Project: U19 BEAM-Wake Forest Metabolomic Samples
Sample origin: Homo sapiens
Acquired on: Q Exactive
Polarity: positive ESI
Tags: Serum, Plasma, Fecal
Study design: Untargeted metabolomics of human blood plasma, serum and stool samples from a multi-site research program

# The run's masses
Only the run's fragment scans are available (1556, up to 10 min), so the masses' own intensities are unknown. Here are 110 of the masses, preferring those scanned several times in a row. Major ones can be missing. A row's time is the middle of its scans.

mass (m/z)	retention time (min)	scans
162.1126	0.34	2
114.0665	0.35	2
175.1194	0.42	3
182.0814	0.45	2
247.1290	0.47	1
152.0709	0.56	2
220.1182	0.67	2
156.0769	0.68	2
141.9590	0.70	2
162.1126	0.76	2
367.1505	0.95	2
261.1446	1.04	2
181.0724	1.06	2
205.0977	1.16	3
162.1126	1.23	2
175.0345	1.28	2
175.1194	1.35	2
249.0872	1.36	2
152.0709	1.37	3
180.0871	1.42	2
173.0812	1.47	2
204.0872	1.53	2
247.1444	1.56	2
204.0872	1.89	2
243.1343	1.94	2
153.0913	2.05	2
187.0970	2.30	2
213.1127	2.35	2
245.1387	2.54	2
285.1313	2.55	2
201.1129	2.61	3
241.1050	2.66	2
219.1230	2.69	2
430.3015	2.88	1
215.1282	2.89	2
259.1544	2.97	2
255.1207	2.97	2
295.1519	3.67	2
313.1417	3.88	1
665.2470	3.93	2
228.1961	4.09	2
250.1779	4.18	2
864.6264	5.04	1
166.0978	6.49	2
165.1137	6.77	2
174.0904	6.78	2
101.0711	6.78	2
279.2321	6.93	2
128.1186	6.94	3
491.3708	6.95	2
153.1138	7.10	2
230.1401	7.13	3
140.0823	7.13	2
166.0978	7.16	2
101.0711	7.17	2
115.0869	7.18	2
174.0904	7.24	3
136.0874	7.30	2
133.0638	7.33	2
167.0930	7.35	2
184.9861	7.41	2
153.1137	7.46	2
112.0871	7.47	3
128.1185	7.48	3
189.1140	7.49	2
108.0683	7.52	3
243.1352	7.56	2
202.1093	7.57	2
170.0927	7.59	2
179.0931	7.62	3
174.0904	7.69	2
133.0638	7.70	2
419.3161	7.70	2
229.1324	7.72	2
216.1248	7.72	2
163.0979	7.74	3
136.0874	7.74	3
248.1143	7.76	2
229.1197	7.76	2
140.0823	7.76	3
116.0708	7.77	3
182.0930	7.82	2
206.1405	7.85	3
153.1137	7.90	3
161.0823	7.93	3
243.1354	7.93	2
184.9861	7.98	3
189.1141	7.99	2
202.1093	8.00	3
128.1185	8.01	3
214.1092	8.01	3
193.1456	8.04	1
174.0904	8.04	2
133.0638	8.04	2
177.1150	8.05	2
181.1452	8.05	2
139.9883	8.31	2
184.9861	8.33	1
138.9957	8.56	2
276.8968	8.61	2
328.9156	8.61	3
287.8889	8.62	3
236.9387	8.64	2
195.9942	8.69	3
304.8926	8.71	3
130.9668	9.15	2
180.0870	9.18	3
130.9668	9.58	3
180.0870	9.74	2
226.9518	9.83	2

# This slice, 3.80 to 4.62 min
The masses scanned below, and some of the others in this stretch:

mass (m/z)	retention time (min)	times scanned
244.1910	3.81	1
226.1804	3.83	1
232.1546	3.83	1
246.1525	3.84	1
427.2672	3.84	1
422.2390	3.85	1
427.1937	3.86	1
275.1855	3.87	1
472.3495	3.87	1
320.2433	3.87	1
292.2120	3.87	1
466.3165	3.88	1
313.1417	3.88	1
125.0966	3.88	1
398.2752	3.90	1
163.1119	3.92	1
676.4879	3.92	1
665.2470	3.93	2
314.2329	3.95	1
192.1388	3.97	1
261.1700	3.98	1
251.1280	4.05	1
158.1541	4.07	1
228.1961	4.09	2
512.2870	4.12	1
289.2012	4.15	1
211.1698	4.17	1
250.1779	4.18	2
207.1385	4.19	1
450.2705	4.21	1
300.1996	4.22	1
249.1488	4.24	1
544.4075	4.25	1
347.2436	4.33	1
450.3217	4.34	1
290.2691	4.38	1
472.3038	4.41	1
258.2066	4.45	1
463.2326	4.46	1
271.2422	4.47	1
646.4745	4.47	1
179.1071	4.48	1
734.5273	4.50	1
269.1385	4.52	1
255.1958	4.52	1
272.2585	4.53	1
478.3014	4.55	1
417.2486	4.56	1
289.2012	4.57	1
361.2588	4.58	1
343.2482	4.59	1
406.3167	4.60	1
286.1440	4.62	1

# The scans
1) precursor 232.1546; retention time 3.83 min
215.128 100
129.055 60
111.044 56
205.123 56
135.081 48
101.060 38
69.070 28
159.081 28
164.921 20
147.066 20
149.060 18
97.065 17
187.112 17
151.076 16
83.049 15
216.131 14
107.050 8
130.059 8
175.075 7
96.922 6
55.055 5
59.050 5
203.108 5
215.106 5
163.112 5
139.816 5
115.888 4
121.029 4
C11H22NO4+; most likely C11H18O4 as [M+NH4]+. No structure assigned.
Ranked candidates for C11H18O4 [M+NH4]+: 3,3-dimethyl-1,5-dioxacycloundecane-6,11-dione, CC1(C)COC(=O)CCCCC(=O)OC1 (0.24); 1,7-dioxacyclotridecane-8,13-dione, O=C1CCCCC(=O)OCCCCCO1 (0.09); 3-methyl-1,6-dioxacyclododecane-7,12-dione, CC1CCOC(=O)CCCCC(=O)OC1 (0.05); 2-tert-butyl-1,3-dioxonane-4,9-dione, CC(C)(C)C1OC(=O)CCCCC(=O)O1 (0.04); not listed (0.58)
Peak formulas, by exact mass: 215.128 C11H19O4+ (loss of NH3); 151.076 C9H11O2+; 147.066 C6H11O4+ (loss of C5H11N); 135.081 C9H11O+; 129.055 C6H9O3+; 121.029 C7H5O2+; 111.044 C6H7O2+; 107.050 C7H7O+; 101.060 C5H9O2+; 97.065 C6H9O+; 83.049 C5H7O+; 69.070 C5H9+; 59.050 C3H7O+; 55.055 C4H7+

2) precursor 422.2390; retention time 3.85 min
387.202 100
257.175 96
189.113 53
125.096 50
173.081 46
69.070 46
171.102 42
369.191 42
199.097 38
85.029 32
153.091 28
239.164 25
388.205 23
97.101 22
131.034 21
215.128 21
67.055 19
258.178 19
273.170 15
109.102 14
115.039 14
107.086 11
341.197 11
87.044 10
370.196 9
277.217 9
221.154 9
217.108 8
C19H36NO9+; most likely C19H32O9 as [M+NH4]+. No structure assigned.
Peak formulas, by exact mass: 387.202 C19H31O8+ (loss of H2O + NH3); 369.191 C19H29O7+ (loss of 2 H2O + NH3); 341.197 C18H29O6+; 277.217 C18H29O2+; 273.170 C14H25O5+; 257.175 C14H25O4+; 239.164 C14H23O3+; 221.154 C14H21O2+; 217.108 C10H17O5+; 215.128 C11H19O4+; 199.097 C10H15O4+; 189.113 C9H17O4+; 173.081 C8H13O4+; 171.102 C9H15O3+; 153.091 C9H13O2+; 131.034 C5H7O4+; 125.096 C8H13O+; 115.039 C5H7O3+; 109.102 C8H13+; 107.086 C8H11+; 97.101 C7H13+; 87.044 C4H7O2+; 85.029 C4H5O2+; 69.070 C5H9+; 67.055 C5H7+

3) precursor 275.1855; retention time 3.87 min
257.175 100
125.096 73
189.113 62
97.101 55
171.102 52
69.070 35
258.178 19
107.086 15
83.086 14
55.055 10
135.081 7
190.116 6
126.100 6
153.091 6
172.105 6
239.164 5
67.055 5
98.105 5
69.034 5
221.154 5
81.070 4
C14H27O5+; most likely C14H26O5 as [M+H]+. No structure assigned.
Peak formulas, by exact mass: 257.175 C14H25O4+ (loss of H2O); 239.164 C14H23O3+ (loss of 2 H2O); 221.154 C14H21O2+ (loss of 3 H2O); 189.113 C9H17O4+ (loss of C5H10O); 171.102 C9H15O3+; 135.081 C9H11O+; 125.096 C8H13O+; 107.086 C8H11+; 97.101 C7H13+; 83.086 C6H11+; 81.070 C6H9+; 69.070 C5H9+; 69.034 C4H5O+; 67.055 C5H7+; 55.055 C4H7+

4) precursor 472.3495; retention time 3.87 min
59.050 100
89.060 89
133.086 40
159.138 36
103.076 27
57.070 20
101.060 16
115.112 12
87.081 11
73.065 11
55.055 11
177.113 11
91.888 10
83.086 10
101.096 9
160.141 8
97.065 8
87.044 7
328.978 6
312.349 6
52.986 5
C22H50NO9+; most likely C22H46O9 as [M+NH4]+. No structure assigned.
Peak formulas, by exact mass: 177.113 C8H17O4+; 159.138 C9H19O2+; 133.086 C6H13O3+; 115.112 C7H15O+; 103.076 C5H11O2+; 101.096 C6H13O+; 101.060 C5H9O2+; 97.065 C6H9O+; 89.060 C4H9O2+; 87.081 C5H11O+; 87.044 C4H7O2+; 83.086 C6H11+; 73.065 C4H9O+; 59.050 C3H7O+; 57.070 C4H9+; 55.055 C4H7+

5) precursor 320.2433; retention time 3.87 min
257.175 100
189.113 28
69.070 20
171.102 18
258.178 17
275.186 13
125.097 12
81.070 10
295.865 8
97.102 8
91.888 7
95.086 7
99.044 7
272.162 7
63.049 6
C16H34NO5+; most likely C16H30O5 as [M+NH4]+. No structure assigned.
Peak formulas, by exact mass: 275.186 C14H27O5+ (loss of C2H7N); 257.175 C14H25O4+; 189.113 C9H17O4+; 171.102 C9H15O3+; 125.097 C8H13O+; 99.044 C5H7O2+; 97.102 C7H13+; 95.086 C7H11+; 81.070 C6H9+; 69.070 C5H9+

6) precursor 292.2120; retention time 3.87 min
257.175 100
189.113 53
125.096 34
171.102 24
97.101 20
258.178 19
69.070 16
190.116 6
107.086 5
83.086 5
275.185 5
Elutes with scan 3, and together they fit one molecule, C14H26O5, as [M+H]+ there and [M+NH4]+ here. [M+NH4]+ of C14H26O5; best candidate, uncertain: neopentyl glycol azelate, CC(C)(CO)COC(=O)CCCCCCCC(=O)O.
Ranked candidates for C14H26O5 [M+NH4]+: neopentyl glycol azelate, CC(C)(CO)COC(=O)CCCCCCCC(=O)O (0.54); 9-(5-hydroxypentoxy)-9-oxononanoic acid, O=C(O)CCCCCCCC(=O)OCCCCCO (0.04); not listed (0.42)
Peak formulas, by exact mass: 275.185 C14H27O5+ (loss of NH3); 257.175 C14H25O4+ (loss of H2O + NH3); 189.113 C9H17O4+; 125.096 C8H13O+; 107.086 C8H11+; 97.101 C7H13+; 83.086 C6H11+; 69.070 C5H9+

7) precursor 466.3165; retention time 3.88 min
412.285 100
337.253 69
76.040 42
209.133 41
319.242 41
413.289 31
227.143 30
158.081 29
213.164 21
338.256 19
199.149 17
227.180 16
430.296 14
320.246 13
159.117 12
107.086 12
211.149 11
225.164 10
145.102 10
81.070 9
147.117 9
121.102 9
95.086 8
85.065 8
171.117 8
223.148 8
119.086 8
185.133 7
glycocholic acid, C26H43NO6, [M+H]+, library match (level 2). SMILES CC(CCC(O)=NCC(=O)O)C1CCC2C3C(O)CC4CC(O)CCC4(C)C3CC(O)C12C.
Peak formulas, by exact mass: 430.296 C26H40NO4+ (loss of 2 H2O); 412.285 C26H38NO3+ (loss of 3 H2O); 337.253 C24H33O+; 319.242 C24H31+; 227.180 C17H23+; 227.143 C16H19O+; 225.164 C17H21+; 223.148 C17H19+; 213.164 C16H21+; 211.149 C16H19+; 209.133 C16H17+; 199.149 C15H19+; 185.133 C14H17+; 171.117 C13H15+; 159.117 C12H15+; 158.081 C7H12NO3+ from *C(C)CCC(O)=NCC(=O)O; 147.117 C11H15+; 145.102 C11H13+; 121.102 C9H13+; 119.086 C9H11+; 107.086 C8H11+; 95.086 C7H11+; 85.065 C5H9O+; 81.070 C6H9+; 76.040 C2H6NO2+

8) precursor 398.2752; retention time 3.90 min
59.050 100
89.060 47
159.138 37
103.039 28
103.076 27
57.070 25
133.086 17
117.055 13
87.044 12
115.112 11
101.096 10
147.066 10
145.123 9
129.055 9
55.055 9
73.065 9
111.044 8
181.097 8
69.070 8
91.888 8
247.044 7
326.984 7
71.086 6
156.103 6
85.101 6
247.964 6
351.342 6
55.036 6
C18H40NO8+; most likely C18H36O8 as [M+NH4]+. No structure assigned. Class: Carboxylic acids and derivatives.
Peak formulas, by exact mass: 159.138 C9H19O2+; 156.103 C8H14NO2+; 147.066 C6H11O4+; 145.123 C8H17O2+; 133.086 C6H13O3+; 129.055 C6H9O3+; 117.055 C5H9O3+; 115.112 C7H15O+; 111.044 C6H7O2+; 103.076 C5H11O2+; 103.039 C4H7O3+; 101.096 C6H13O+; 89.060 C4H9O2+; 87.044 C4H7O2+; 85.101 C6H13+; 73.065 C4H9O+; 71.086 C5H11+; 69.070 C5H9+; 59.050 C3H7O+; 57.070 C4H9+; 55.055 C4H7+

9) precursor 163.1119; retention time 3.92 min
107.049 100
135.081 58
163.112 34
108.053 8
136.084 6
The ion is C11H15O+.
Ranked candidates for C11H16O2 [M+H-H2O]+: 1-(4-ethoxyphenyl)propan-1-ol, CCOc1ccc(C(O)CC)cc1 (0.18); not listed (0.82)
Peak formulas, by exact mass: 163.112 precursor; 135.081 C9H11O+ (loss of C2H4); 107.049 C7H7O+ (loss of C4H8)

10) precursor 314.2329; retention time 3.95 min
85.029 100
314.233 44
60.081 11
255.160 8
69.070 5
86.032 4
Level 3: CAR 10:1 | C17H31NO4 | [M+H]+.
Peak formulas, by exact mass: 314.233 precursor; 255.160 C14H23O4+ (loss of C3H9N); 85.029 C4H5O2+; 69.070 C5H9+; 60.081 C3H10N+

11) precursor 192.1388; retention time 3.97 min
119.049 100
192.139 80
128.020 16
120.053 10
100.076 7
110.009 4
The ion is C12H18NO+. Class: Benzene and substituted derivatives.
Peak formulas, by exact mass: 192.139 precursor; 119.049 C8H7O+ (loss of C4H11N); 100.076 C5H10NO+ (loss of C7H8)

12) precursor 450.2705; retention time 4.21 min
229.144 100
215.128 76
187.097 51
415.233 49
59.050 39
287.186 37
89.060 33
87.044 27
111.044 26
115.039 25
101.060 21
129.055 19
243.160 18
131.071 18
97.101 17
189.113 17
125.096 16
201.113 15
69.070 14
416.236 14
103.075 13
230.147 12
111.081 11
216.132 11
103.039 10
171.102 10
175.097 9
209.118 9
C21H40NO9+; most likely C21H36O9 as [M+NH4]+. No structure assigned.
Peak formulas, by exact mass: 415.233 C21H35O8+ (loss of H2O + NH3); 287.186 C15H27O5+; 243.160 C13H23O4+; 229.144 C12H21O4+; 215.128 C11H19O4+; 209.118 C12H17O3+; 201.113 C10H17O4+; 189.113 C9H17O4+; 187.097 C9H15O4+; 175.097 C8H15O4+; 171.102 C9H15O3+; 131.071 C6H11O3+; 129.055 C6H9O3+; 125.096 C8H13O+; 115.039 C5H7O3+; 111.081 C7H11O+; 111.044 C6H7O2+; 103.075 C5H11O2+; 103.039 C4H7O3+; 101.060 C5H9O2+; 97.101 C7H13+; 89.060 C4H9O2+; 87.044 C4H7O2+; 69.070 C5H9+; 59.050 C3H7O+

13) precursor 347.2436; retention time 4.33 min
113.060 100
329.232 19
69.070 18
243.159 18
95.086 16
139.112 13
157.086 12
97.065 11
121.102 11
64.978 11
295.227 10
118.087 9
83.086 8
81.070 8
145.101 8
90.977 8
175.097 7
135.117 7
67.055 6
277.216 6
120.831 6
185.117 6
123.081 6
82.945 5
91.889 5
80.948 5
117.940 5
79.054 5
C18H35O6+; most likely C18H34O6 as [M+H]+. No structure assigned. Class: Fatty Acyls.
Ranked candidates for C18H34O6 [M+H]+: bis(5-hydroxypentyl) octanedioate, O=C(CCCCCCC(=O)OCCCCCO)OCCCCCO (0.10); bis(3-hydroxy-2,2-dimethylpropyl) octanedioate, CC(C)(CO)COC(=O)CCCCCCC(=O)OCC(C)(C)CO (0.09); not listed (0.81)
Peak formulas, by exact mass: 329.232 C18H33O5+ (loss of H2O); 243.159 C13H23O4+; 185.117 C10H17O3+; 175.097 C8H15O4+; 157.086 C8H13O3+; 145.101 C11H13+; 139.112 C9H15O+; 135.117 C10H15+; 123.081 C8H11O+; 121.102 C9H13+; 113.060 C6H9O2+; 97.065 C6H9O+; 95.086 C7H11+; 83.086 C6H11+; 81.070 C6H9+; 79.054 C6H7+; 69.070 C5H9+; 67.055 C5H7+

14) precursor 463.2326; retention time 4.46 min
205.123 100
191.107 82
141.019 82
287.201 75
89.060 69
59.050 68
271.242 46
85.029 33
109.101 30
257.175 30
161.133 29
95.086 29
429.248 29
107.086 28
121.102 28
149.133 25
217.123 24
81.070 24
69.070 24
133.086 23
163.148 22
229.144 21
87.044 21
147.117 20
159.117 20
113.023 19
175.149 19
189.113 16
Best ion formula, uncertain: C25H35O8+.
Peak formulas, by exact mass: 287.201 C19H27O2+; 271.242 C20H31+; 257.175 C14H25O4+; 229.144 C12H21O4+; 217.123 C14H17O2+; 205.123 C13H17O2+; 191.107 C12H15O2+; 189.113 C9H17O4+; 175.149 C13H19+; 163.148 C12H19+; 161.133 C12H17+; 159.117 C12H15+; 149.133 C11H17+; 147.117 C11H15+; 141.019 C6H5O4+; 133.086 C6H13O3+; 121.102 C9H13+; 113.023 C5H5O3+; 109.101 C8H13+; 107.086 C8H11+; 95.086 C7H11+; 89.060 C4H9O2+; 87.044 C4H7O2+; 85.029 C4H5O2+; 81.070 C6H9+; 69.070 C5H9+; 59.050 C3H7O+

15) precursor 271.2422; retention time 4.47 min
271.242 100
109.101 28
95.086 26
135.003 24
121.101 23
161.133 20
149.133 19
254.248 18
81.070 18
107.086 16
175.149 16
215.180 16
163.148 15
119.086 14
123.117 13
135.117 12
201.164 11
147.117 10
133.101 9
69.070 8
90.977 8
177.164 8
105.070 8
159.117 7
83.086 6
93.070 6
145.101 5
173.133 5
The ion is C20H31+.
Peak formulas, by exact mass: 271.242 precursor; 215.180 C16H23+ (loss of C4H8); 201.164 C15H21+ (loss of C5H10); 177.164 C13H21+ (loss of C7H10); 175.149 C13H19+ (loss of C7H12); 173.133 C13H17+ (loss of C7H14); 163.148 C12H19+; 161.133 C12H17+; 159.117 C12H15+; 149.133 C11H17+; 147.117 C11H15+; 145.101 C11H13+; 135.117 C10H15+; 133.101 C10H13+; 123.117 C9H15+; 121.101 C9H13+; 119.086 C9H11+; 109.101 C8H13+; 107.086 C8H11+; 105.070 C8H9+; 95.086 C7H11+; 93.070 C7H9+; 83.086 C6H11+; 81.070 C6H9+; 69.070 C5H9+

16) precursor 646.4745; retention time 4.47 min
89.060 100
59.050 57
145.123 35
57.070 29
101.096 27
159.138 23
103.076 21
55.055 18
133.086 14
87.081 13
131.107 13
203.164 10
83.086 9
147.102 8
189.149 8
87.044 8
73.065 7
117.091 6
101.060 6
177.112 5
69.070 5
C31H68NO12+; most likely C31H64O12 as [M+NH4]+. No structure assigned.
Peak formulas, by exact mass: 203.164 C11H23O3+; 189.149 C10H21O3+; 177.112 C8H17O4+; 159.138 C9H19O2+; 147.102 C7H15O3+; 145.123 C8H17O2+; 133.086 C6H13O3+; 131.107 C7H15O2+; 117.091 C6H13O2+; 103.076 C5H11O2+; 101.096 C6H13O+; 101.060 C5H9O2+; 89.060 C4H9O2+; 87.081 C5H11O+; 87.044 C4H7O2+; 83.086 C6H11+; 73.065 C4H9O+; 69.070 C5H9+; 59.050 C3H7O+; 57.070 C4H9+; 55.055 C4H7+

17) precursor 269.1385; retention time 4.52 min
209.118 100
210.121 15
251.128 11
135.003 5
The ion is C14H21O5+.
Peak formulas, by exact mass: 251.128 C14H19O4+ (loss of H2O); 209.118 C12H17O3+ (loss of C2H4O2)

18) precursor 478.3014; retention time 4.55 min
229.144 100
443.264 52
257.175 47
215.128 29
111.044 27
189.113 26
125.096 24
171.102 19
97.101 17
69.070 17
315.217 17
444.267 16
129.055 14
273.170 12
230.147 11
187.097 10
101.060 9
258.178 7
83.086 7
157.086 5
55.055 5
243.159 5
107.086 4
C23H44NO9+; most likely C23H40O9 as [M+NH4]+. No structure assigned.
Peak formulas, by exact mass: 443.264 C23H39O8+ (loss of H2O + NH3); 315.217 C17H31O5+; 273.170 C14H25O5+; 257.175 C14H25O4+; 243.159 C13H23O4+; 229.144 C12H21O4+; 215.128 C11H19O4+; 189.113 C9H17O4+; 187.097 C9H15O4+; 171.102 C9H15O3+; 157.086 C8H13O3+; 129.055 C6H9O3+; 125.096 C8H13O+; 111.044 C6H7O2+; 107.086 C8H11+; 101.060 C5H9O2+; 97.101 C7H13+; 83.086 C6H11+; 69.070 C5H9+; 55.055 C4H7+

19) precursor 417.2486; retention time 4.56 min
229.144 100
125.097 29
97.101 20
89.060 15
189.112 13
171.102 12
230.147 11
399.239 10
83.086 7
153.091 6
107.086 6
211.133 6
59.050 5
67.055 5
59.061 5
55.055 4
C21H37O8+; most likely C21H36O8 as [M+H]+. No structure assigned.
Ranked candidates for C21H36O8 [M+H]+: 9-[2-(8-carboxyoctanoyloxy)propoxy]-9-oxononanoic acid, CC(COC(=O)CCCCCCCC(=O)O)OC(=O)CCCCCCCC(=O)O (0.22); O=C(O)CCCCCCCC(=O)OCCCOC(=O)CCCCCCCC(=O)O (in silico) (0.07); not listed (0.71)
Peak formulas, by exact mass: 399.239 C21H35O7+ (loss of H2O); 229.144 C12H21O4+; 211.133 C12H19O3+; 189.112 C9H17O4+; 171.102 C9H15O3+; 153.091 C9H13O2+; 125.097 C8H13O+; 107.086 C8H11+; 97.101 C7H13+; 89.060 C4H9O2+; 83.086 C6H11+; 67.055 C5H7+; 59.050 C3H7O+; 55.055 C4H7+

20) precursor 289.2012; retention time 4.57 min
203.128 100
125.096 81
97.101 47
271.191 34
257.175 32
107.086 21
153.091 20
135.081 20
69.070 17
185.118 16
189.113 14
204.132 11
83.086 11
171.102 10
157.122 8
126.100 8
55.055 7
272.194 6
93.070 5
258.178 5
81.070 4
C15H29O5+; most likely C15H28O5 as [M+H]+. No structure assigned.
Ranked candidates for C15H28O5 [M+H]+: COC(=O)CCCCCCCC(=O)OCC(C)(C)CO (in silico) (0.11); not listed (0.89)
Peak formulas, by exact mass: 271.191 C15H27O4+ (loss of H2O); 257.175 C14H25O4+ (loss of CH4O); 203.128 C10H19O4+ (loss of C5H10O); 189.113 C9H17O4+; 185.118 C10H17O3+; 171.102 C9H15O3+; 157.122 C9H17O2+; 153.091 C9H13O2+; 135.081 C9H11O+; 125.096 C8H13O+; 107.086 C8H11+; 97.101 C7H13+; 93.070 C7H9+; 83.086 C6H11+; 81.070 C6H9+; 69.070 C5H9+; 55.055 C4H7+

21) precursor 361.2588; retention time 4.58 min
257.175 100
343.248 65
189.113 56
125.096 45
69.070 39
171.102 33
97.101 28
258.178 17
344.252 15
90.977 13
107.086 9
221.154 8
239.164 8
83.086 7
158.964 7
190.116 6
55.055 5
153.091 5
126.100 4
C19H37O6+; most likely C19H36O6 as [M+H]+. No structure assigned.
Ranked candidates for C19H36O6 [M+H]+: CC(C)(CO)COC(=O)CCCCCCCC(=O)OCC(C)(C)CO (in silico) (0.08); bis(5-hydroxypentyl) nonanedioate, O=C(CCCCCCCC(=O)OCCCCCO)OCCCCCO (0.07); not listed (0.85)
Peak formulas, by exact mass: 343.248 C19H35O5+ (loss of H2O); 257.175 C14H25O4+; 189.113 C9H17O4+; 171.102 C9H15O3+; 153.091 C9H13O2+; 125.096 C8H13O+; 107.086 C8H11+; 97.101 C7H13+; 83.086 C6H11+; 69.070 C5H9+; 55.055 C4H7+

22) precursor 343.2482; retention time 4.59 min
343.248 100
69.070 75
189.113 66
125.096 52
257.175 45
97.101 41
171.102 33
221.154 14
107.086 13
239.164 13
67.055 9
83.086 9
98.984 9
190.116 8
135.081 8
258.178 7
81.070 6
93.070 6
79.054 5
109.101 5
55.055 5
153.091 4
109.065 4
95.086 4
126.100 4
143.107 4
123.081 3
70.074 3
Elutes with scan 21, and together they fit one molecule, C19H36O6, as [M+H]+ there and [M+H-H2O]+ here. So this ion is probably C19H35O5+.
Peak formulas, by exact mass: 343.248 precursor; 257.175 C14H25O4+ (loss of C5H10O); 239.164 C14H23O3+; 189.113 C9H17O4+; 171.102 C9H15O3+; 153.091 C9H13O2+; 143.107 C8H15O2+; 135.081 C9H11O+; 125.096 C8H13O+; 123.081 C8H11O+; 109.101 C8H13+; 109.065 C7H9O+; 107.086 C8H11+; 97.101 C7H13+; 95.086 C7H11+; 93.070 C7H9+; 83.086 C6H11+; 81.070 C6H9+; 79.054 C6H7+; 69.070 C5H9+; 67.055 C5H7+; 55.055 C4H7+

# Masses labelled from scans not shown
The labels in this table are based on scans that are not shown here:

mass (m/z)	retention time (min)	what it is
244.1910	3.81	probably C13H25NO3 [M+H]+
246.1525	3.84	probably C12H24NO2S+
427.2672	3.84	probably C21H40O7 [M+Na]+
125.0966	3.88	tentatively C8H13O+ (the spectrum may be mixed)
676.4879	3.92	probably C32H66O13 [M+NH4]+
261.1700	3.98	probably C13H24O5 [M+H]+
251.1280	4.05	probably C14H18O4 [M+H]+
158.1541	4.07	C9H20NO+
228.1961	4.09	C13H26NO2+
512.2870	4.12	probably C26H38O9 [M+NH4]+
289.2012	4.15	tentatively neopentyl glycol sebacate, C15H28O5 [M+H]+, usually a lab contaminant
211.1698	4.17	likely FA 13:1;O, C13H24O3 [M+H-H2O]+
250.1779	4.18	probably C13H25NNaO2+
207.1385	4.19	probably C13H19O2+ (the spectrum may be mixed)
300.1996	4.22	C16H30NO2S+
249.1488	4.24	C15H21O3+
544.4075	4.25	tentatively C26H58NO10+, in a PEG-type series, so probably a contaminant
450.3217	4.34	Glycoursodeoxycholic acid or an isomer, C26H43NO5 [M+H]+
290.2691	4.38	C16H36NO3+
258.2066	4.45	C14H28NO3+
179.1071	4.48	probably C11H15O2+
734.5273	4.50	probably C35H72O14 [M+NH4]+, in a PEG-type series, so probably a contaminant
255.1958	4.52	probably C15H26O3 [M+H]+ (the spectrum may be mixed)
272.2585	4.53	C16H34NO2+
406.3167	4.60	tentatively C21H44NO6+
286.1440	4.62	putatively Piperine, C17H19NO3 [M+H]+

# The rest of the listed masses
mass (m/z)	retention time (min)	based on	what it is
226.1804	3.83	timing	probably [M+H-H2O]+ of the molecule that gives 244.1910 (C13H25NO3)
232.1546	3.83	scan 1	probably C11H18O4 [M+NH4]+
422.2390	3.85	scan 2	probably C19H32O9 [M+NH4]+
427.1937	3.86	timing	probably [M+Na]+ of the molecule that gives 422.2390 (C19H32O9)
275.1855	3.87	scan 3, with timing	probably [M+H]+ of the molecule that gives 292.2120 (tentatively neopentyl glycol azelate), usually a lab contaminant
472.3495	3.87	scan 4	probably C22H46O9 [M+NH4]+
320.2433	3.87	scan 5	probably C16H30O5 [M+NH4]+
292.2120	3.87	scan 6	tentatively neopentyl glycol azelate, C14H26O5 [M+NH4]+, usually a lab contaminant
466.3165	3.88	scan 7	putatively glycocholic acid, C26H43NO6 [M+H]+
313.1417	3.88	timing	probably [M+K]+ of the molecule that gives 292.2120 (tentatively neopentyl glycol azelate), usually a lab contaminant
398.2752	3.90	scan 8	probably C18H36O8 [M+NH4]+
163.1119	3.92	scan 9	C11H15O+
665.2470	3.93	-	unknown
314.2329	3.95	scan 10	CAR 10:1, C17H31NO4 [M+H]+
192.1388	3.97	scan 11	C12H18NO+
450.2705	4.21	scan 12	probably C21H36O9 [M+NH4]+
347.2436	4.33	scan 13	probably C18H34O6 [M+H]+
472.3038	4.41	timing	probably [M+Na]+ of the molecule that gives 450.3217 (Glycoursodeoxycholic acid or an isomer)
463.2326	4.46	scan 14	tentatively C25H35O8+
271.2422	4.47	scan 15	C20H31+
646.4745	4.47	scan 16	probably C31H64O12 [M+NH4]+, in a PEG-type series, so probably a contaminant
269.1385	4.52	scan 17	C14H21O5+
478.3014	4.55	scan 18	probably C23H40O9 [M+NH4]+
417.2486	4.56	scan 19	probably C21H36O8 [M+H]+
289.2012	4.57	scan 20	probably C15H28O5 [M+H]+
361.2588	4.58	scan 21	probably C19H36O6 [M+H]+
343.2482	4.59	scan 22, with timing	probably [M+H-H2O]+ of the molecule that gives 361.2588 (C19H36O6)

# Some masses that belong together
- At 3.81 min, 2 masses probably come from one molecule, C13H25NO3: 244.1910 [M+H]+ and 226.1804 [M+H-H2O]+.
- At 3.85 min, 2 masses probably come from one molecule, C19H32O9: 422.2390 [M+NH4]+ and 427.1937 [M+Na]+.
- At 3.87 min, 3 masses probably come from one molecule, tentatively neopentyl glycol azelate (C14H26O5), usually a lab contaminant: 292.2120 [M+NH4]+, 275.1855 [M+H]+ and 313.1417 [M+K]+.
- At 4.34 min, 2 masses probably come from one molecule, Glycoursodeoxycholic acid or an isomer (C26H43NO5): 450.3217 [M+H]+ and 472.3038 [M+Na]+.
- At 4.58 min, 2 masses probably come from one molecule, C19H36O6: 361.2588 [M+H]+ and 343.2482 [M+H-H2O]+.